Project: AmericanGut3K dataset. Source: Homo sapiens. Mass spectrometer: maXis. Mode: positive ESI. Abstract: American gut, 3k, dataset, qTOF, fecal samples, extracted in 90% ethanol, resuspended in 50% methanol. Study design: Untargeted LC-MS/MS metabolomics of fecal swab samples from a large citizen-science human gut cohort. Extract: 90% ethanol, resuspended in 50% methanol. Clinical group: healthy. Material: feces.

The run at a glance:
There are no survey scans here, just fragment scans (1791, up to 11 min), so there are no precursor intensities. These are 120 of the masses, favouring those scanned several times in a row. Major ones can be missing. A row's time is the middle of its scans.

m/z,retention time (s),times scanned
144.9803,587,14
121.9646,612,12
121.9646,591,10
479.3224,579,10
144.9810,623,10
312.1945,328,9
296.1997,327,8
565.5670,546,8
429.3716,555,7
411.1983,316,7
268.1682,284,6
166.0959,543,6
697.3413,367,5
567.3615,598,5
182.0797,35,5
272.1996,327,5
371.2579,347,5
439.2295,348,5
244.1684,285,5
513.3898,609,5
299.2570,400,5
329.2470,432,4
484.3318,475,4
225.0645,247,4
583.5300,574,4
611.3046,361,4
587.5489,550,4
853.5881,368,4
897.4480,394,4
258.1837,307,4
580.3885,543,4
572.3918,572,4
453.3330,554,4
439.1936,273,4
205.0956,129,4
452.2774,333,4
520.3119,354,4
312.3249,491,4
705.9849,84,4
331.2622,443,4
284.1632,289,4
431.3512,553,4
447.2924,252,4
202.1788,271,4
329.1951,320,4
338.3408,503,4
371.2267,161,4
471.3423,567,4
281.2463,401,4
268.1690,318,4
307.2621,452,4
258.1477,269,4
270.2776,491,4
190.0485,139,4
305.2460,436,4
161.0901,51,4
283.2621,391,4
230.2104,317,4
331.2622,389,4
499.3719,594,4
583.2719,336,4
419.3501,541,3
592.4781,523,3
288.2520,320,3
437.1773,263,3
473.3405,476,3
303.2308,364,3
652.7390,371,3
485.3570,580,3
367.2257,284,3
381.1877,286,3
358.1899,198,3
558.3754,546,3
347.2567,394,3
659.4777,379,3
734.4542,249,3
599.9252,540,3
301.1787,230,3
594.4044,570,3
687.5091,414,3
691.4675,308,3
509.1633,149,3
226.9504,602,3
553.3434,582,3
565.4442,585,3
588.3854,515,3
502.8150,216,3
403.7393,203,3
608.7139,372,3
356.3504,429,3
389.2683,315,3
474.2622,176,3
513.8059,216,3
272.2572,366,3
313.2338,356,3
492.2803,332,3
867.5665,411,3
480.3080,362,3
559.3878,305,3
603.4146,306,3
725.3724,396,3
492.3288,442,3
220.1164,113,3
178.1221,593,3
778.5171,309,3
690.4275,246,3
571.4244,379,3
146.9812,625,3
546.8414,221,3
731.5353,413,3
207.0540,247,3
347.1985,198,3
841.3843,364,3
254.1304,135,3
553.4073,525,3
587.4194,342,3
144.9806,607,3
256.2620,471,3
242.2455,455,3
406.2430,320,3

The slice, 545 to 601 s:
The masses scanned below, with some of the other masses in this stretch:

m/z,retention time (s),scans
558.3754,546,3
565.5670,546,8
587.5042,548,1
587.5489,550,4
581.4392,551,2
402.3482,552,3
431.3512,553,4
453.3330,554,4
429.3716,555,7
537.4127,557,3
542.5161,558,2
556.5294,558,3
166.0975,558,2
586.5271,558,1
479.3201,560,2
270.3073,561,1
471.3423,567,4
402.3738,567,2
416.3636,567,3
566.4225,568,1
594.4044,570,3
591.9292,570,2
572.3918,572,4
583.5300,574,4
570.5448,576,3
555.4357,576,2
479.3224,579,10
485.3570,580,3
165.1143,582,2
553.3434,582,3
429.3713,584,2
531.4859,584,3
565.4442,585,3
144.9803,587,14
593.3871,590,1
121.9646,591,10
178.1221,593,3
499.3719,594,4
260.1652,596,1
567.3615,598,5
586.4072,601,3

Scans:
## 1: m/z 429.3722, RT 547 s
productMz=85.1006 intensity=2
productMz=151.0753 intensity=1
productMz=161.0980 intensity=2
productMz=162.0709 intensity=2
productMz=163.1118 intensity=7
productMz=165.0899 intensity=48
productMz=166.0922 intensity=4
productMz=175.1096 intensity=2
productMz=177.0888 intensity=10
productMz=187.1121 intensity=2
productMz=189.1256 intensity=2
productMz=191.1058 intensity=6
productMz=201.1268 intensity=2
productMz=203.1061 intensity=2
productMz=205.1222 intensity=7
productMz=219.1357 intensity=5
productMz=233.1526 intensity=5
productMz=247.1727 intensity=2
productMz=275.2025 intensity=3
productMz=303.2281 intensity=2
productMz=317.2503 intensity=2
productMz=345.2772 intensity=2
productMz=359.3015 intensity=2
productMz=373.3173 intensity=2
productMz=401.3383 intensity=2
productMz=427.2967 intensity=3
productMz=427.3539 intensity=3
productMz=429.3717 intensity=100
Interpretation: The ion is C29H49O2+. Class: Prenol lipids.
Peak formulas, by exact mass:
  429.3717 C29H49O2+ precursor
  345.2772 C23H37O2+ (C6H12 lost)
  233.1526 C15H21O2+
  219.1357 C14H19O2+
  205.1222 C13H17O2+
  203.1061 C13H15O2+
  201.1268 C14H17O+
  191.1058 C12H15O2+
  189.1256 C13H17O+
  177.0888 C11H13O2+
  165.0899 C10H13O2+
  163.1118 C11H15O+

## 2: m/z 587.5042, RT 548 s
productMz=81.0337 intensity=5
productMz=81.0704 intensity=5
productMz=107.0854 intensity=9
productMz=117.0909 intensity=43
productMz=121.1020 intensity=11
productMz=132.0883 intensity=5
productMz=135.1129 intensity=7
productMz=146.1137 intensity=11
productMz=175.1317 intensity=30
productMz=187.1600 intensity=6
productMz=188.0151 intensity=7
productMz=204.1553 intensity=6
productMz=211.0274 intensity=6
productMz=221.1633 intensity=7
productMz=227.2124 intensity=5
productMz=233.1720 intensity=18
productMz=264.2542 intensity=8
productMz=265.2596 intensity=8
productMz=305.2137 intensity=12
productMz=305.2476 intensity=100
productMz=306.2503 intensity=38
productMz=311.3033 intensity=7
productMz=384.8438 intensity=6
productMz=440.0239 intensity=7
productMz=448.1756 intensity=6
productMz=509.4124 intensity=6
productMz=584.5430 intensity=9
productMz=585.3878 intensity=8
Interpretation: Tentative composition C36H68NaO4+. Another ion of the same compound would help confirm this.
Peak formulas, by exact mass:
  305.2476 C20H33O2+
  233.1720 C12H25O4+
  175.1317 C9H19O3+
  117.0909 C6H13O2+
  107.0854 C8H11+
  81.0704 C6H9+
  81.0337 C5H5O+

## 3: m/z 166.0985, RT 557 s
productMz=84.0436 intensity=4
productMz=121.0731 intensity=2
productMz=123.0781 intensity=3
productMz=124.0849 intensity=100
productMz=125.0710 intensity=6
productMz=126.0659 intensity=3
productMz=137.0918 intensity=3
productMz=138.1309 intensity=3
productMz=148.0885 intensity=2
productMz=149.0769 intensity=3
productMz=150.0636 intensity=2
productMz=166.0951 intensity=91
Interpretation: Likely formula C8H11N3O ([M+H]+, ion C8H12N3O+). Class: Organonitrogen compounds.
Ranked candidates for C8H11N3O [M+H]+:
  N-(4,6-dimethylpyrimidin-2-yl)acetamide, CC(=O)Nc1nc(C)cc(C)n1, p=0.05
  N-(2,5-dimethylpyrimidin-4-yl)acetamide, CC(=O)Nc1nc(C)ncc1C (in silico), p=0.05
  none of these, p=0.90
Peak formulas, by exact mass:
  166.0951 C8H12N3O+ precursor
  125.0710 C6H9N2O+ (C2H3N lost)
  124.0849 C6H10N3+ (C2H2O lost)

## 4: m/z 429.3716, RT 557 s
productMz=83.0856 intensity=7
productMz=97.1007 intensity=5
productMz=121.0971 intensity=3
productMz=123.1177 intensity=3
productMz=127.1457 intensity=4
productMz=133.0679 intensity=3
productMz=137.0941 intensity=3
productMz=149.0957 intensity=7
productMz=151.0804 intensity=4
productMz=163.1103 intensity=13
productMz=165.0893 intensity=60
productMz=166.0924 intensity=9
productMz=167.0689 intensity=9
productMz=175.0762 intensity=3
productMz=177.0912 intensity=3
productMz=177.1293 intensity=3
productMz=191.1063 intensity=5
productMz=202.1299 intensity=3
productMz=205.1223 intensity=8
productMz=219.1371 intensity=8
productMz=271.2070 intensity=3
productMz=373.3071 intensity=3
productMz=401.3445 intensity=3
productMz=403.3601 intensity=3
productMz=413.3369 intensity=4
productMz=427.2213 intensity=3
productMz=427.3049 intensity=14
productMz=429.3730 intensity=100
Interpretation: The ion is C29H49O2+.
Peak formulas, by exact mass:
  429.3730 C29H49O2+ precursor
  413.3369 C28H45O2+ (CH4 lost)
  373.3071 C25H41O2+ (C4H8 lost)
  219.1371 C14H19O2+
  205.1223 C13H17O2+
  191.1063 C12H15O2+
  177.0912 C11H13O2+
  165.0893 C10H13O2+
  163.1103 C11H15O+
  149.0957 C10H13O+
  137.0941 C9H13O+
  127.1457 C9H19+
  97.1007 C7H13+
  83.0856 C6H11+

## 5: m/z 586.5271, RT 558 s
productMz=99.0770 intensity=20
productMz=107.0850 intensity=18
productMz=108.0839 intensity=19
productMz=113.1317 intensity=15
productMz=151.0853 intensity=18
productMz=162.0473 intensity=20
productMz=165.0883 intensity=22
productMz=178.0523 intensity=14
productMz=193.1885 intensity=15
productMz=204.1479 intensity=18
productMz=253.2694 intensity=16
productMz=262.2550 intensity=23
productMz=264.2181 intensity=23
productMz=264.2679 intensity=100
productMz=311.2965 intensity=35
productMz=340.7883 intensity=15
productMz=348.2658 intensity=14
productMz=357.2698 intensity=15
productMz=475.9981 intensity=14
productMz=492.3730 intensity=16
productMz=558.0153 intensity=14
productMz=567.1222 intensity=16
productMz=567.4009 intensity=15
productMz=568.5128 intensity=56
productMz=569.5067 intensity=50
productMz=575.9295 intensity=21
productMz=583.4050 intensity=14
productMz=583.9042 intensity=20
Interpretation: Precursor loses H2O to 568.5128. Low-mass fragments fit 113.1317 C8H17+, 107.0850 C8H11+.

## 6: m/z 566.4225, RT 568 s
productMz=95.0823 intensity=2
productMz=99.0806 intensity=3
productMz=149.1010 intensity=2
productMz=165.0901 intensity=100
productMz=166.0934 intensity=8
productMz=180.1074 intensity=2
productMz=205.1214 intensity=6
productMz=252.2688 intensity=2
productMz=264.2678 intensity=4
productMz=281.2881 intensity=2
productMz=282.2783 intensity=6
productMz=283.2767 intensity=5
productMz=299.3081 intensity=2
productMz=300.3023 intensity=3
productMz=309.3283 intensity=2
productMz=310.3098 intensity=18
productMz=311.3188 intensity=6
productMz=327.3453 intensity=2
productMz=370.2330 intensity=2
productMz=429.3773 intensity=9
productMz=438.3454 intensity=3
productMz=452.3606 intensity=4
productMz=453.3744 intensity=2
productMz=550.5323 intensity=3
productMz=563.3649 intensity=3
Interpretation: Tentative composition C36H56NO4+. This scan alone may not settle the call.
Peak formulas, by exact mass:
  310.3098 C20H40NO+
  282.2783 C18H36NO+
  205.1214 C13H17O2+
  165.0901 C10H13O2+

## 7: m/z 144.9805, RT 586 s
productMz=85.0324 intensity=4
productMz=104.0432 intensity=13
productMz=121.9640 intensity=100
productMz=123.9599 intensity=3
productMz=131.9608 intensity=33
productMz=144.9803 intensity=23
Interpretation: Likely inorganic or metal-containing ion.

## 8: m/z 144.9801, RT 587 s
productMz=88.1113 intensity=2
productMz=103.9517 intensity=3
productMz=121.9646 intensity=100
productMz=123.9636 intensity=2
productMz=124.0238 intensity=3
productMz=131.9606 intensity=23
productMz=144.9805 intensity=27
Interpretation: Likely inorganic or metal-containing ion.

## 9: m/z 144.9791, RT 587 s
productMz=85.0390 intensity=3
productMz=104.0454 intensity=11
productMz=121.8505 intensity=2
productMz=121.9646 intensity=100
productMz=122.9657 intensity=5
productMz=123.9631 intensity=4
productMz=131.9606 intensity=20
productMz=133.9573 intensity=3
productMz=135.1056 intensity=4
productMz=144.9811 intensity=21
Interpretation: Likely inorganic or metal-containing ion.

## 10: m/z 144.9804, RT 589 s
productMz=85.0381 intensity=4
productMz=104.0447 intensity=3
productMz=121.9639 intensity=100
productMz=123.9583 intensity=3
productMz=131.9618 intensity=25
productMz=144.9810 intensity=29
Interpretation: Tentative composition C2H7ClO3P+. This scan alone may not settle the call. Some main peaks are unassigned, so the spectrum may be mixed.

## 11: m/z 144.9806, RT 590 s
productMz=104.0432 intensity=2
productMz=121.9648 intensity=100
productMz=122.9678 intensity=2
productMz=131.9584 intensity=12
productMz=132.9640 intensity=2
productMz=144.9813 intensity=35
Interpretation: Likely inorganic or metal-containing ion.

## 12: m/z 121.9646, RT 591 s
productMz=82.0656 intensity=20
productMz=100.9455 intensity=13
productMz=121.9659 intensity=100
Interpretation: Likely inorganic or metal-containing ion. This scan alone may not settle the call.

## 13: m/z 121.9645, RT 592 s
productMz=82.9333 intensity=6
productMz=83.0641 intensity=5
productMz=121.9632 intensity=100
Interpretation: Likely inorganic or metal-containing ion. This scan alone may not settle the call.

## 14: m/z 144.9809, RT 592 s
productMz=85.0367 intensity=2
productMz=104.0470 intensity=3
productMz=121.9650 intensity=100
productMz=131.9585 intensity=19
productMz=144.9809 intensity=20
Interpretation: Tentative composition C2H7ClO3P+. This scan alone may not settle the call. Some main peaks are unassigned, so the spectrum may be mixed.

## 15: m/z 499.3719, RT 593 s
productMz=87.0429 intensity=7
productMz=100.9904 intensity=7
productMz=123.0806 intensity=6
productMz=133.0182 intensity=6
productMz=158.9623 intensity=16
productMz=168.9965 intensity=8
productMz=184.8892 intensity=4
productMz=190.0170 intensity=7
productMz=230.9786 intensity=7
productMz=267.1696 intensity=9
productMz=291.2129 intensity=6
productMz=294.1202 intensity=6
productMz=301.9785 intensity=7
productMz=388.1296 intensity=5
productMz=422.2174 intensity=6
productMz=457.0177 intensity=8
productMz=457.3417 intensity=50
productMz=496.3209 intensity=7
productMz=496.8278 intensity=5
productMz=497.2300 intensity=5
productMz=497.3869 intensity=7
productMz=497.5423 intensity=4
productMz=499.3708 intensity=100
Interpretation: Low-mass fragments fit 123.0806 C8H11O+, 87.0429 C4H7O2+.

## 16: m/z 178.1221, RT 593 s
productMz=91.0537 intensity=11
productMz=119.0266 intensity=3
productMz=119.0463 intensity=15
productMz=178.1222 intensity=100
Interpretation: Tentative composition C11H16NO+.

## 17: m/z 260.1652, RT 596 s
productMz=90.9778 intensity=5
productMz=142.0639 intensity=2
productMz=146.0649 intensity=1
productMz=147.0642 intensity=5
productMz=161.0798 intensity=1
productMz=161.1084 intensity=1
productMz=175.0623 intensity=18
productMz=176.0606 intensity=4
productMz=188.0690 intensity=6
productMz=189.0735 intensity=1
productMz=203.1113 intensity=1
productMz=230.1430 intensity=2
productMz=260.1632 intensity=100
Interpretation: [M+H]+ of C16H21NO2; best candidate, uncertain: 2-heptyl-3-hydroxy-4(1H)-Quinolone, CCCCCCCc1nc2ccccc2c(O)c1O. This scan alone may not settle the call.
Ranked candidates for C16H21NO2 [M+H]+:
  2-heptyl-3-hydroxy-4(1H)-Quinolone, CCCCCCCc1nc2ccccc2c(O)c1O, p=0.69
  none of these, p=0.31
Peak formulas, by exact mass:
  260.1632 C16H22NO2+ precursor
  188.0690 C11H10NO2+ (C5H12 lost)
  142.0639 C10H8N+

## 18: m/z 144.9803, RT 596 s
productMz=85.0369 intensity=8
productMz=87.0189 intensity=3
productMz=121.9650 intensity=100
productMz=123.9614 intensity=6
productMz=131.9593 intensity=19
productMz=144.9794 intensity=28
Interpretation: Likely inorganic or metal-containing ion.

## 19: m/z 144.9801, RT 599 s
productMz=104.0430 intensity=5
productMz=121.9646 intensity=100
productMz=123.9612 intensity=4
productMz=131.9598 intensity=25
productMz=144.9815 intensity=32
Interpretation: Likely inorganic or metal-containing ion.

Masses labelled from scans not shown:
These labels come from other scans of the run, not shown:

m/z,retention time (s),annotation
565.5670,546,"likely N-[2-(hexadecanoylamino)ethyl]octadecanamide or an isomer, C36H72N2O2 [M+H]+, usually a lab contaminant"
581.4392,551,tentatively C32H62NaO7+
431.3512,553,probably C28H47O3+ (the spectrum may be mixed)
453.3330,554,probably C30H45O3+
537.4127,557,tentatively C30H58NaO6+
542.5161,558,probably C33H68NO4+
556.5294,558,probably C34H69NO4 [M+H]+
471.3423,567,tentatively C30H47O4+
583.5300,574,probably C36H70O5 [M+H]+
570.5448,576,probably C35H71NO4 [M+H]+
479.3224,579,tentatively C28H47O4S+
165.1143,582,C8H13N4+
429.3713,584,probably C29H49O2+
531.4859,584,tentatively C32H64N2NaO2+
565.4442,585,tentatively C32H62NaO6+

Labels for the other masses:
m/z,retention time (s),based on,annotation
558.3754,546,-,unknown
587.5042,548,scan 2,tentatively C36H68NaO4+
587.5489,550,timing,"probably [M+Na]+ of the molecule that gives 565.5670 (likely N-[2-(hexadecanoylamino)ethyl]octadecanamide or an isomer), usually a lab contaminant"
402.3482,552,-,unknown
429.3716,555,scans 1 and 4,C29H49O2+
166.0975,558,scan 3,probably C8H11N3O [M+H]+
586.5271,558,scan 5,unknown
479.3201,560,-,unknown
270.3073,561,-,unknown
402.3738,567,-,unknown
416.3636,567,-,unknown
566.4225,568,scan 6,tentatively C36H56NO4+
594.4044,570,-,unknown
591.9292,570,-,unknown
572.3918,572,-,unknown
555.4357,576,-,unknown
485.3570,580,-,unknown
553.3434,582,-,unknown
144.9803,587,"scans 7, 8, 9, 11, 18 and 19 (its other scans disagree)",probably an inorganic or metal-containing ion
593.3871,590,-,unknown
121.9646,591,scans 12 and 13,probably an inorganic or metal-containing ion
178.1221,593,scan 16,tentatively C11H16NO+
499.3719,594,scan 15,unknown
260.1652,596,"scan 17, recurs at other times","tentatively 2-heptyl-3-hydroxy-4(1H)-Quinolone, C16H21NO2 [M+H]+ (perhaps background, or a peak's tail)"
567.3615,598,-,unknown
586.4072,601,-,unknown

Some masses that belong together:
- At 546 s, 2 masses probably come from one molecule, likely N-[2-(hexadecanoylamino)ethyl]octadecanamide or an isomer (C36H72N2O2), usually a lab contaminant: 565.5670 [M+H]+ and 587.5489 [M+Na]+.